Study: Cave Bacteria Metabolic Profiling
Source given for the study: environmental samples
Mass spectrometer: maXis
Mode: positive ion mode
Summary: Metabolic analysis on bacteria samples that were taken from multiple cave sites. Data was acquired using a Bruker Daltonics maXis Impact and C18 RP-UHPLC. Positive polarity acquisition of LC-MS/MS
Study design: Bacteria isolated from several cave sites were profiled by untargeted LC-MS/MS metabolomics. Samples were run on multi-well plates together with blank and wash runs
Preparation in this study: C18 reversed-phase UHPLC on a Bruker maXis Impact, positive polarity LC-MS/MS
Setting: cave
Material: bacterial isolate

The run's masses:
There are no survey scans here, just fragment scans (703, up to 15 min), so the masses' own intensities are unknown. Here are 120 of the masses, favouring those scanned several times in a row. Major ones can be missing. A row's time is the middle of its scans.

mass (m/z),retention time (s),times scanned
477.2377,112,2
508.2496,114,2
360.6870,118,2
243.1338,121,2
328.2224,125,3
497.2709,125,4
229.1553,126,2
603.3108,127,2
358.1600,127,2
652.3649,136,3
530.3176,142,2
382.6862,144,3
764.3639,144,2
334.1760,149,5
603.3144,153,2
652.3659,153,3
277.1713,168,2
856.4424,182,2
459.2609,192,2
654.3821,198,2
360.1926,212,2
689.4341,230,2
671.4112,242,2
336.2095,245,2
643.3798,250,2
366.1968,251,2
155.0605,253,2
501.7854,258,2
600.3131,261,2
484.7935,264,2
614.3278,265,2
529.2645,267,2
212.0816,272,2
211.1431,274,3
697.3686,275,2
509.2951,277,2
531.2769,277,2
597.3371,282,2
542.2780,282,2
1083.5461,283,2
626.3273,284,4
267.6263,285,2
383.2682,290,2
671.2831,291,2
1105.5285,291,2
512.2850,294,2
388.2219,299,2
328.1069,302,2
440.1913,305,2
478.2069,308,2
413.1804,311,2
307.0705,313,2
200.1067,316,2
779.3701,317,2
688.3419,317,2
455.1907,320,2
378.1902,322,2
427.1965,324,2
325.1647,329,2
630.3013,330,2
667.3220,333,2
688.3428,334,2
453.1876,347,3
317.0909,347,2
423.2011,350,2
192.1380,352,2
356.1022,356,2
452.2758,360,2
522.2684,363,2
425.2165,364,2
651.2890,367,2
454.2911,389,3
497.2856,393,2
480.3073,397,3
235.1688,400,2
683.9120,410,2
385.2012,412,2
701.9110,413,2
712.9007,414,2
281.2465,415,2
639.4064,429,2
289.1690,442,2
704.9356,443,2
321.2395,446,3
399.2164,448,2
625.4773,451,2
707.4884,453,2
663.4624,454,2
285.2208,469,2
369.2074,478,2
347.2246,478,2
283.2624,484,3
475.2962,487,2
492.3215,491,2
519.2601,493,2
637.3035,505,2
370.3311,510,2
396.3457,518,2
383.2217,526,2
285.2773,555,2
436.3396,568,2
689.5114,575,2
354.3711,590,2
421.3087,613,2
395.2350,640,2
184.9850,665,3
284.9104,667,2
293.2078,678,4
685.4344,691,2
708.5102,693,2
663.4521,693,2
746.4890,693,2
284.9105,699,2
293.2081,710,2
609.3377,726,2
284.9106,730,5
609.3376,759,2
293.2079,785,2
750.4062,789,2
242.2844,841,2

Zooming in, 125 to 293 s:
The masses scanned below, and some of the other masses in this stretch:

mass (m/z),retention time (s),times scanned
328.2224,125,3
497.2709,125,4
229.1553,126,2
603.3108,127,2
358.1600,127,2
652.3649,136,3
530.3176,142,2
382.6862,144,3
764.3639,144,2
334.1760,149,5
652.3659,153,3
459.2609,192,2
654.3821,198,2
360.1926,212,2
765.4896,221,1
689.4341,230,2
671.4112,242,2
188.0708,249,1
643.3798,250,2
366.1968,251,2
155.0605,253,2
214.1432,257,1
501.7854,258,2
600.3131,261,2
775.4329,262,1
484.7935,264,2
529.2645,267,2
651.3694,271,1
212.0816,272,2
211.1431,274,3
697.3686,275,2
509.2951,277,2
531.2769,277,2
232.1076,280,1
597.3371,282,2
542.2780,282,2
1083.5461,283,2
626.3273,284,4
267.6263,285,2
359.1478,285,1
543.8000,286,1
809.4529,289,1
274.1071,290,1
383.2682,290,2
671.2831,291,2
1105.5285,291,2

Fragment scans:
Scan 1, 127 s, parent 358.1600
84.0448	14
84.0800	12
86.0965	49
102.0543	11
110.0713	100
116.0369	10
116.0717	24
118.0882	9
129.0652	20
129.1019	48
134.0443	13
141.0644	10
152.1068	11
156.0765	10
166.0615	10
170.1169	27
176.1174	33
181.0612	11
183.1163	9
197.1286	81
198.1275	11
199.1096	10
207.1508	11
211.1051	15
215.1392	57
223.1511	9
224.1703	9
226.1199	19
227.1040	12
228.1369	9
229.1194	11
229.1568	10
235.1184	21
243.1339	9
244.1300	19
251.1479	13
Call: Ion formula C15H24N3O7+; adduct and structure open.
Fragment ions: 84.0448 C4H6NO+; 84.0800 C5H10N+; 86.0965 C5H12N+; 102.0543 C4H8NO2+; 110.0713 C5H8N3+; 116.0717 C5H10NO2+; 118.0882 C5H12NO2+; 129.0652 C5H9N2O2+; 129.1019 C6H13N2O+; 134.0443 C4H8NO4+; 141.0644 C6H9N2O2+; 152.1068 C9H14NO+; 156.0765 C6H10N3O2+; 166.0615 C7H8N3O2+; 170.1169 C9H16NO2+; 176.1174 C10H14N3+; 181.0612 C8H9N2O3+; 183.1163 C14H15+; 197.1286 C10H17N2O2+; 198.1275 C14H16N+; 207.1508 C12H19N2O+; 215.1392 C10H19N2O3+; 226.1199 C10H16N3O3+; 227.1040 C10H15N2O4+; 228.1369 C10H18N3O3+; 229.1194 C10H17N2O4+; 229.1568 C11H21N2O3+; 235.1184 C10H19O6+; 243.1339 C11H19N2O4+; 244.1300 C10H18N3O4+

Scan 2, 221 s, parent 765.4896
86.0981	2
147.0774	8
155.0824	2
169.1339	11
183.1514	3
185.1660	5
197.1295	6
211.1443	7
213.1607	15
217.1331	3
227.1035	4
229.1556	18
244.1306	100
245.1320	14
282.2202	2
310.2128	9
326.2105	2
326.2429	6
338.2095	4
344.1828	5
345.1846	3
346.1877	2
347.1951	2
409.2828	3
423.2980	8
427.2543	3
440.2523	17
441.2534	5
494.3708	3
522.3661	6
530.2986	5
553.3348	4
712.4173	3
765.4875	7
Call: Likely formula C37H64N8O9 ([M+H]+, ion C37H65N8O9+).
Fragment ions: 147.0774 C5H11N2O3+; 169.1339 C9H17N2O+; 185.1660 C10H21N2O+; 197.1295 C10H17N2O2+; 211.1443 C11H19N2O2+; 213.1607 C11H21N2O2+; 229.1556 C11H21N2O3+; 310.2128 C16H28N3O3+; 765.4875 precursor

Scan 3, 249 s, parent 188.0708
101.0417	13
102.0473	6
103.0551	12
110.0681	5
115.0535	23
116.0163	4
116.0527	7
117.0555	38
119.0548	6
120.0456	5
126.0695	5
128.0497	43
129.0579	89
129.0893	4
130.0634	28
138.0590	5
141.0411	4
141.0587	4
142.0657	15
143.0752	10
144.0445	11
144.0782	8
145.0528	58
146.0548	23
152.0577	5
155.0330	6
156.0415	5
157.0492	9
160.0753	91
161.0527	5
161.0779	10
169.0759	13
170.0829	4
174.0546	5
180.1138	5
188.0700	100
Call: Ion formula C11H10NO2+; adduct and structure open.
Fragment ions: 103.0551 C8H7+; 115.0535 C9H7+; 120.0456 C7H6NO+; 128.0497 C9H6N+; 142.0657 C10H8N+; 144.0445 C9H6NO+; 160.0753 C10H10NO+; 174.0546 C10H8NO2+; 188.0700 precursor

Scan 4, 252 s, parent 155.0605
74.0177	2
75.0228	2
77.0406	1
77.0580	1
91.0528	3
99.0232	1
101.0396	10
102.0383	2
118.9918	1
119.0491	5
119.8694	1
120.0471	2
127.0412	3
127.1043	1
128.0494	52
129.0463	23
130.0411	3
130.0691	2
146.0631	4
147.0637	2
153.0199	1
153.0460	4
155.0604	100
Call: Likely formula C10H6N2 ([M+H]+, ion C10H7N2+).
Fragment ions: 101.0396 C8H5+; 128.0494 C9H6N+; 129.0463 C8H5N2+; 155.0604 precursor

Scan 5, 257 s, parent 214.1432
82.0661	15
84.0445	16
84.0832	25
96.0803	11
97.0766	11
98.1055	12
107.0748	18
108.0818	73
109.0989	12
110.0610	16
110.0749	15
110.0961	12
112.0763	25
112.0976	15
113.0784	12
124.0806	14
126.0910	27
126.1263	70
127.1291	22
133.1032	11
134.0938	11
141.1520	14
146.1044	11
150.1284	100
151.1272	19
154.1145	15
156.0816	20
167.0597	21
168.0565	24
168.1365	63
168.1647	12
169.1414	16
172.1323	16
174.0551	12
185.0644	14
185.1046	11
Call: Best ion formula, uncertain: C11H20NO3+.
Fragment ions: 82.0661 C5H8N+; 84.0445 C4H6NO+; 96.0803 C6H10N+; 108.0818 C7H10N+; 110.0610 C6H8NO+; 110.0961 C7H12N+; 112.0763 C6H10NO+; 126.0910 C7H12NO+; 126.1263 C8H16N+; 133.1032 C10H13+; 150.1284 C10H16N+; 168.1365 C10H18NO+; 172.1323 C9H18NO2+

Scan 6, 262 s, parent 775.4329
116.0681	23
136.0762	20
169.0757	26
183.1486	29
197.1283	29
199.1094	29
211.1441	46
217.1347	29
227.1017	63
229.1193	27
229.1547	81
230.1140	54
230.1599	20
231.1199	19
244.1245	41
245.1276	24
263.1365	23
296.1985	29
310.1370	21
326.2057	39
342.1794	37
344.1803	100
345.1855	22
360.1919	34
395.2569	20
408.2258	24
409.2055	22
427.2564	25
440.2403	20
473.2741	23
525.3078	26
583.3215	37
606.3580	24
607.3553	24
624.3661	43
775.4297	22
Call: Ion formula C40H60N6NaO8+; adduct and structure open. This ion alone may not settle the call.
Fragment ions: 136.0762 C8H10NO+; 217.1347 C13H17N2O+; 775.4297 precursor

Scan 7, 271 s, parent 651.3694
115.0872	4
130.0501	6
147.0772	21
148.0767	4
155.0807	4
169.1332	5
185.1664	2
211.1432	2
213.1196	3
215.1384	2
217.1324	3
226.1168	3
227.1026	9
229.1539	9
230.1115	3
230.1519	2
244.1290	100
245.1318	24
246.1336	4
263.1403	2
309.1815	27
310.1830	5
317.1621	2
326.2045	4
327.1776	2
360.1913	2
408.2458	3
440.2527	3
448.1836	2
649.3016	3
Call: Ion formula C31H51N6O9+; adduct and structure open.
Fragment ions: 130.0501 C5H8NO3+; 147.0772 C5H11N2O3+; 169.1332 C9H17N2O+; 229.1539 C11H21N2O3+; 244.1290 C10H18N3O4+

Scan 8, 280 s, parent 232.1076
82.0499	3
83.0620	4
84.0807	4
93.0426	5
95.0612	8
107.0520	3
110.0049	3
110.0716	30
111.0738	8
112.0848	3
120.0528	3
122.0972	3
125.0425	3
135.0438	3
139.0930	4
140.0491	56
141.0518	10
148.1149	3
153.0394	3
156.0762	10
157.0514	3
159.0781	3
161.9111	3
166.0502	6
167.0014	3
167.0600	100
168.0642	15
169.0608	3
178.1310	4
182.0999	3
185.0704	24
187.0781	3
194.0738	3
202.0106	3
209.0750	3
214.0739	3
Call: Ranked ion formulas (unconfirmed): C12H14N3O2+, score 0.76. Top candidate: [M+H]+ of C12H13N3O2. Assuming C12H14N3O2+: assigned product ions: 185.0704 C11H9N2O+, 167.0600 C11H7N2+, 156.0762 C6H10N3O2+, 140.0491 C10H6N+, 110.0716 C5H8N3+, 95.0612 C5H7N2+, 83.0620 C4H7N2+. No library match.

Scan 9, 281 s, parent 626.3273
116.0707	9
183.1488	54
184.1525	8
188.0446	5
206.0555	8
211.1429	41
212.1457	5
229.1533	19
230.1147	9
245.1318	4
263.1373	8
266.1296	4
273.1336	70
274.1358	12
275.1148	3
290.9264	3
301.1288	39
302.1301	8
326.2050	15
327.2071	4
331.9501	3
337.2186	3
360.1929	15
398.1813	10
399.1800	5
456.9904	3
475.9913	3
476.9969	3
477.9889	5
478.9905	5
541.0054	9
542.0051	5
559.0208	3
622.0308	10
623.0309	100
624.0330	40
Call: Likely formula C31H43N7O7 ([M+H]+, ion C31H44N7O7+).
Fragment ions: 116.0707 C5H10NO2+; 183.1488 C10H19N2O+; 188.0446 C9H6N3O2+; 206.0555 C9H8N3O3+; 229.1533 C11H21N2O3+; 245.1318 C19H17+; 266.1296 C16H16N3O+

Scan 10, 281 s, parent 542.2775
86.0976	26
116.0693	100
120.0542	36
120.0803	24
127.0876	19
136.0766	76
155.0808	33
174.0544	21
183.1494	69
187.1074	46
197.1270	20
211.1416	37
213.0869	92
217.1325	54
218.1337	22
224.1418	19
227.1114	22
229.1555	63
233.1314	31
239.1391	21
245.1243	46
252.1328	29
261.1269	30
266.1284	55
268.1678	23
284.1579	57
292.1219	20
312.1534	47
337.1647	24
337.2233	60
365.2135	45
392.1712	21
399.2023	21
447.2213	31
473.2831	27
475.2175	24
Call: Fragments with one fitting formula: 116.0693 C5H10NO2+, 86.0976 C5H12N+. No formula scored well. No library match.

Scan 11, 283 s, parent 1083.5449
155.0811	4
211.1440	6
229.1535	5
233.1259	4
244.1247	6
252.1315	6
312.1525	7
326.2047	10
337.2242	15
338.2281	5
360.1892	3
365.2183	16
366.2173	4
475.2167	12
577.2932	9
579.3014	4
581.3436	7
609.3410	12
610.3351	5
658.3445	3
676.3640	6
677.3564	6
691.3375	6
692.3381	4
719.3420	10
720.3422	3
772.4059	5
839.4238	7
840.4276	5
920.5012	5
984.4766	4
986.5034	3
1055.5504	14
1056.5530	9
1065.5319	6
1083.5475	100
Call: Best ion formula, uncertain: C55H75N10O13+.
Fragment ions: 155.0811 C7H11N2O2+; 1056.5530 C54H74N9O13+; 1065.5319 C55H73N10O12+; 1083.5475 precursor

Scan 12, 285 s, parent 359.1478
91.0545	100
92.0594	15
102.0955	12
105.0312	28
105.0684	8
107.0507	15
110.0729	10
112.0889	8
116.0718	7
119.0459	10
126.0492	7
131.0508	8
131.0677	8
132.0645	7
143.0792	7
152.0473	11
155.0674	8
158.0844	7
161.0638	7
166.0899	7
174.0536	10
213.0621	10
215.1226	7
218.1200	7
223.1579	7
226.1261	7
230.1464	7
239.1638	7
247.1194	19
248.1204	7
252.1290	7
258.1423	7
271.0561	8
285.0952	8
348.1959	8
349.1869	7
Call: Likely formula C20H22O6 ([M+H]+, ion C20H23O6+).
Fragment ions: 91.0545 C7H7+; 105.0684 C8H9+; 107.0507 C7H7O+; 131.0508 C9H7O+

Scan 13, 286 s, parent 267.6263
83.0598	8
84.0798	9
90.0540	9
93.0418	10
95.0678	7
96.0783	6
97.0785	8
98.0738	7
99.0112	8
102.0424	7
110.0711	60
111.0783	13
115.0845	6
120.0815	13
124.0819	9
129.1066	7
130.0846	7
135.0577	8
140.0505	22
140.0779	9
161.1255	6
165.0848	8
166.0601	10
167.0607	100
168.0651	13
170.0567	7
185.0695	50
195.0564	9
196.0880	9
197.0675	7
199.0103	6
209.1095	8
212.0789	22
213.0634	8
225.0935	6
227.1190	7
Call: No formula scored well. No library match.

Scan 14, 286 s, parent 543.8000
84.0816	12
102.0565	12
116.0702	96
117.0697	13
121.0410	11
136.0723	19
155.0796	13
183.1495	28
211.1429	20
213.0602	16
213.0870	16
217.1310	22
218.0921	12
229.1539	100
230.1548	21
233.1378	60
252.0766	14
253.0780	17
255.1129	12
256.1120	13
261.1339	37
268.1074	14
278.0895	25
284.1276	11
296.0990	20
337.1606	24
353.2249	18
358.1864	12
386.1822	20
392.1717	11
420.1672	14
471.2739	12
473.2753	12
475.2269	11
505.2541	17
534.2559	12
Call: Fragments with one fitting formula: 116.0702 C5H10NO2+, 102.0565 C4H8NO2+, 84.0816 C5H10N+. No formula scored well. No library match.

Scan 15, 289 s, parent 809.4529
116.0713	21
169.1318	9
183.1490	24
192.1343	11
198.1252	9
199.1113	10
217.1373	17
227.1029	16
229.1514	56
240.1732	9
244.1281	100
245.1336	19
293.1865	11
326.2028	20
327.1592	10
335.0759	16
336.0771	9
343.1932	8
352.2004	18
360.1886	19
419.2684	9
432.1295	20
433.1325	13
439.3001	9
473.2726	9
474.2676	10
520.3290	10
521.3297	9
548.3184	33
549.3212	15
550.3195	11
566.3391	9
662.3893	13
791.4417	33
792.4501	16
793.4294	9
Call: Mass differences fit H2O to 791.4417. Fragments with one fitting formula: 116.0713 C5H10NO2+. No formula scored well. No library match.

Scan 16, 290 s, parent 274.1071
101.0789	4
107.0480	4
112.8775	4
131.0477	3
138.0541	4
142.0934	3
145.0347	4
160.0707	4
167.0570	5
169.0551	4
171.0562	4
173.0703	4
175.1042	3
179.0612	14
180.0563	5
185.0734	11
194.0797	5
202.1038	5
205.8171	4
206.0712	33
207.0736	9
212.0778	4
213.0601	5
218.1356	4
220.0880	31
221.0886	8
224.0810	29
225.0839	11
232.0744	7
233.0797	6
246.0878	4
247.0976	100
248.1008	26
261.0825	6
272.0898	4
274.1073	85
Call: Likely formula C16H11N5 ([M+H]+, ion C16H12N5+). A better scan would help confirm this.
Fragment ions: 179.0612 C12H7N2+; 180.0563 C11H6N3+; 206.0712 C13H8N3+; 220.0880 C14H10N3+; 233.0797 C14H9N4+; 247.0976 C15H11N4+; 274.1073 precursor

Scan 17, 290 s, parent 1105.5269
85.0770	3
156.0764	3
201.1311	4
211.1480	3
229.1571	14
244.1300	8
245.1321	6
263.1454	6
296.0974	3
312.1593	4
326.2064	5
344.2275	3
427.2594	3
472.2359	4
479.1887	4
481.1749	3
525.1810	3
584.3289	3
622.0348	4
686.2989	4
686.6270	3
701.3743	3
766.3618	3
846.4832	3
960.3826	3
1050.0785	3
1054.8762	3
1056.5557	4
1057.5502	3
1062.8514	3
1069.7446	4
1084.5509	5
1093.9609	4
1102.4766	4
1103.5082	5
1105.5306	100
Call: Fragments with one fitting formula: 85.0770 C4H9N2+. No formula scored well. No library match.

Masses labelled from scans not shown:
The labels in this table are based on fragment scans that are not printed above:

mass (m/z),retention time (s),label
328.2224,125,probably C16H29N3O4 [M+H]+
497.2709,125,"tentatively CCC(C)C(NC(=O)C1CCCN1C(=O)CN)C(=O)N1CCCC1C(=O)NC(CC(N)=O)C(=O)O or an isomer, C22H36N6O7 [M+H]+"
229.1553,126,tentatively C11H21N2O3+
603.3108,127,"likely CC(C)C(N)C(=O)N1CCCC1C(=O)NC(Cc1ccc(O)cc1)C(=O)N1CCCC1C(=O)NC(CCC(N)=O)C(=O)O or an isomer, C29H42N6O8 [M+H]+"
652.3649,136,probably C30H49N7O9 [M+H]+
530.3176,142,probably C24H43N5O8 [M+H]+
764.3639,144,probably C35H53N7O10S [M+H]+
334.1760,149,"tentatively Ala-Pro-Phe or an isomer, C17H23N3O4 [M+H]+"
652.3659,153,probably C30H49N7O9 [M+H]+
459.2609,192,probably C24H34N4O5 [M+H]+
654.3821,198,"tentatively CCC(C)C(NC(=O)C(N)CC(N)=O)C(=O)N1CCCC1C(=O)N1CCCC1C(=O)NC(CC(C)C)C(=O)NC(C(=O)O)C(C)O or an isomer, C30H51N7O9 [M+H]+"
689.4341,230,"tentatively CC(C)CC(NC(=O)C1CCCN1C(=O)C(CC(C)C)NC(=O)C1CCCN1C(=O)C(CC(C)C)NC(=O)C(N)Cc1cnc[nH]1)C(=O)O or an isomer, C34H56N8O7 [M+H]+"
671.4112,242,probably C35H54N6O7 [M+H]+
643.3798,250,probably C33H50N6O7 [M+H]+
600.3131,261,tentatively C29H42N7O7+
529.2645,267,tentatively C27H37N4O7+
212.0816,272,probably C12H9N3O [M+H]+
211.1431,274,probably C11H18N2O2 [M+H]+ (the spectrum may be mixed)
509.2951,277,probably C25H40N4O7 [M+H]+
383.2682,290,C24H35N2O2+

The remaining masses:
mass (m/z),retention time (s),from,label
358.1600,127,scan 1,C15H24N3O7+
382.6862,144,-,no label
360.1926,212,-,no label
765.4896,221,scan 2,probably C37H64N8O9 [M+H]+
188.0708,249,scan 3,C11H10NO2+
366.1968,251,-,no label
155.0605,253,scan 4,probably C10H6N2 [M+H]+
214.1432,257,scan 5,tentatively C11H20NO3+
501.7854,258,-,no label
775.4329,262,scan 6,probably C40H60N6NaO8+
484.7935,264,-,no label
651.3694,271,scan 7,C31H51N6O9+
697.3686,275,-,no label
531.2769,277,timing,probably [M+Na]+ of the molecule that gives 509.2951 (C25H40N4O7)
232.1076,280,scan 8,no label
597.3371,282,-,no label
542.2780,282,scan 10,no label
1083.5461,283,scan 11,tentatively C55H75N10O13+
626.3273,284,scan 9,probably C31H43N7O7 [M+H]+
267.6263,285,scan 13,no label
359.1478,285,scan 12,probably C20H22O6 [M+H]+
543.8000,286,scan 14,no label
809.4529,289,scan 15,no label
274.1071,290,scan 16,probably C16H11N5 [M+H]+
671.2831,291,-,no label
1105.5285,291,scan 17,no label

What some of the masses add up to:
- At 277 s, 2 masses probably come from one molecule, C25H40N4O7: 509.2951 [M+H]+ and 531.2769 [M+Na]+.